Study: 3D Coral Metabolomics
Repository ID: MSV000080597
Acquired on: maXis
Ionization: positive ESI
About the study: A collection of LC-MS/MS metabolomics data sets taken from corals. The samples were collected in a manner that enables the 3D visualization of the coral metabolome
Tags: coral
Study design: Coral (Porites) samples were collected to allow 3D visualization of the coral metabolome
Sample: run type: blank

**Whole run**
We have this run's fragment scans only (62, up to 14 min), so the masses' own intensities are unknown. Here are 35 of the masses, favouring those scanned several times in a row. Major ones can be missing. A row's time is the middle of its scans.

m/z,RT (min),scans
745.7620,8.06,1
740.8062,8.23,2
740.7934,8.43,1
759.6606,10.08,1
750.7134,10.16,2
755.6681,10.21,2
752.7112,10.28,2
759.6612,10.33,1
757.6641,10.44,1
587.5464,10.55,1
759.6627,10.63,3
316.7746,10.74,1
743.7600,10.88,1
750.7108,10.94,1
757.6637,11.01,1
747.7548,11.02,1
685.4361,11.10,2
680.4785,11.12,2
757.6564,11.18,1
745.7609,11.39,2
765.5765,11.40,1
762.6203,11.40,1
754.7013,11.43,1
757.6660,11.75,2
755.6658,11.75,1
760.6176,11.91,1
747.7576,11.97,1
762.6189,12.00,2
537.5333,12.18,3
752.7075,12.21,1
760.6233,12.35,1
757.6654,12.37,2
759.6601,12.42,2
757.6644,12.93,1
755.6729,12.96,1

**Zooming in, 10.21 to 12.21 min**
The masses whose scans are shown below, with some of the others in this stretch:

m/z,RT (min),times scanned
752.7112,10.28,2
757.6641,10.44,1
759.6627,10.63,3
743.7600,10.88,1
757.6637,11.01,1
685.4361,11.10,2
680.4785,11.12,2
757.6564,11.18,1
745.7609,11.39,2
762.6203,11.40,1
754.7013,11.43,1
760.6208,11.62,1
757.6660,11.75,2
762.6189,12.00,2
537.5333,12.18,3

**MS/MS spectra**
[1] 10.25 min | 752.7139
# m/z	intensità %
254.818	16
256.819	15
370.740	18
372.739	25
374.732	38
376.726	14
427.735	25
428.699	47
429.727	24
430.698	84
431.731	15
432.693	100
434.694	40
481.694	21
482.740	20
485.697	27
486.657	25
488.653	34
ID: Tentative composition C47H94NO5+. Much of the strong signal is not assigned to this ion.

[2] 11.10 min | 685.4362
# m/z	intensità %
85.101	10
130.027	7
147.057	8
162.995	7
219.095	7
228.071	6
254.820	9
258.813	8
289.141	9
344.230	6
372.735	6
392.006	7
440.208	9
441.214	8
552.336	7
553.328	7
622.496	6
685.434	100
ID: Composition C42H63NaO4P+; not identified further. This ion alone may not settle the call.

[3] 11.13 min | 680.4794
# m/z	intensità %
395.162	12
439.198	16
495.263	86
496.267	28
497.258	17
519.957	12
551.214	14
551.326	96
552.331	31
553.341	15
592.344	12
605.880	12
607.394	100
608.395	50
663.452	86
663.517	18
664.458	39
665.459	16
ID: [M+NH4]+ of C42H63O4P, probably Tris(2,4-di-tert-butylphenyl)phosphate, CC(C)(C)c1ccc(OP(=O)(Oc2ccc(C(C)(C)C)cc2C(C)(C)C)Oc2ccc(C(C)(C)C)cc2C(C)(C)C)c(C(C)(C)C)c1. Class: Organic phosphoric acids and derivatives.
Fragment ions: 495.263: C30H40O4P+ loss of C12H27N; 551.326: C34H48O4P+ loss of C8H19N; 553.341: C34H50O4P+ loss of C8H17N; 607.394: C38H56O4P+ loss of C4H11N; 663.452: C42H64O4P+ loss of NH3
Structure candidates for C42H63O4P [M+NH4]+, most likely first: Tris(2,4-di-tert-butylphenyl)phosphate, CC(C)(C)c1ccc(OP(=O)(Oc2ccc(C(C)(C)C)cc2C(C)(C)C)Oc2ccc(C(C)(C)C)cc2C(C)(C)C)c(C(C)(C)C)c1, p=78%; none of these, p=22%

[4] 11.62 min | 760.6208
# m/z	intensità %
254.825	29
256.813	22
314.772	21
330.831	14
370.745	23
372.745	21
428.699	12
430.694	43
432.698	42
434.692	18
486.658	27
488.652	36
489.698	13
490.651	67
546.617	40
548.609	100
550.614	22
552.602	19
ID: Tentative composition C43H87NO7P+. Much of the strong signal is not assigned to this ion.

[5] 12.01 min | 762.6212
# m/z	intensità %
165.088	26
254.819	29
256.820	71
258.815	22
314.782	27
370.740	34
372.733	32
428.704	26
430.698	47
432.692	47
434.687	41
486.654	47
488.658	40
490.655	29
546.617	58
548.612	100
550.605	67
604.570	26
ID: No annotation.

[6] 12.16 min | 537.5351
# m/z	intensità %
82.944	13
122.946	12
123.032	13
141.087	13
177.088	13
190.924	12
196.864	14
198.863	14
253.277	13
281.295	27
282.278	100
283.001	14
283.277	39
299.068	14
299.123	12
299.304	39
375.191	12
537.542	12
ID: Ion C34H69N2O2+, likely [M+H]+ of C34H68N2O2; structure open.

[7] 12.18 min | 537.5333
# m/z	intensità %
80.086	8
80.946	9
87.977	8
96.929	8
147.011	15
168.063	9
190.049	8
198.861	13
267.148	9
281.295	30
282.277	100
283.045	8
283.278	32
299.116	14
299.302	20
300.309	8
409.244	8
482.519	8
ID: Tentative composition C34H69N2O2+.
Fragment ions: 281.295: C18H37N2+; 282.277: C18H36NO+
Structure candidates for C34H68N2O2 [M+H]+, most likely first: N-[2-(hexadecanoylamino)ethyl]hexadecanamide, CCCCCCCCCCCCCCCC(=O)NCCNC(=O)CCCCCCCCCCCCCCC, p=38%; none of these, p=62%

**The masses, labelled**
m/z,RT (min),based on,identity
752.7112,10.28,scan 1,tentatively C47H94NO5+ (the spectrum may be mixed)
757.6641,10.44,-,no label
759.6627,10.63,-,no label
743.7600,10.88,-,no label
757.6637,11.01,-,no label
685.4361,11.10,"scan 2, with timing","probably [M+Na]+ of the molecule that gives 680.4785 (likely Tris(2,4-di-tert-butylphenyl)phosphate), usually a lab contaminant"
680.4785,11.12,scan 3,"likely Tris(2,4-di-tert-butylphenyl)phosphate, C42H63O4P [M+NH4]+, usually a lab contaminant"
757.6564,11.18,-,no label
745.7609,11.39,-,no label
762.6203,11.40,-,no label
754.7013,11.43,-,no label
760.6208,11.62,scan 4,tentatively C43H87NO7P+ (the spectrum may be mixed)
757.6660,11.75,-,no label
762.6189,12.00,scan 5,no label
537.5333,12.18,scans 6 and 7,probably C34H68N2O2 [M+H]+

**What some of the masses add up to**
- At 11.12 min, 2 masses probably come from one molecule, likely Tris(2,4-di-tert-butylphenyl)phosphate (C42H63O4P), usually a lab contaminant: 680.4785 [M+NH4]+ and 685.4361 [M+Na]+.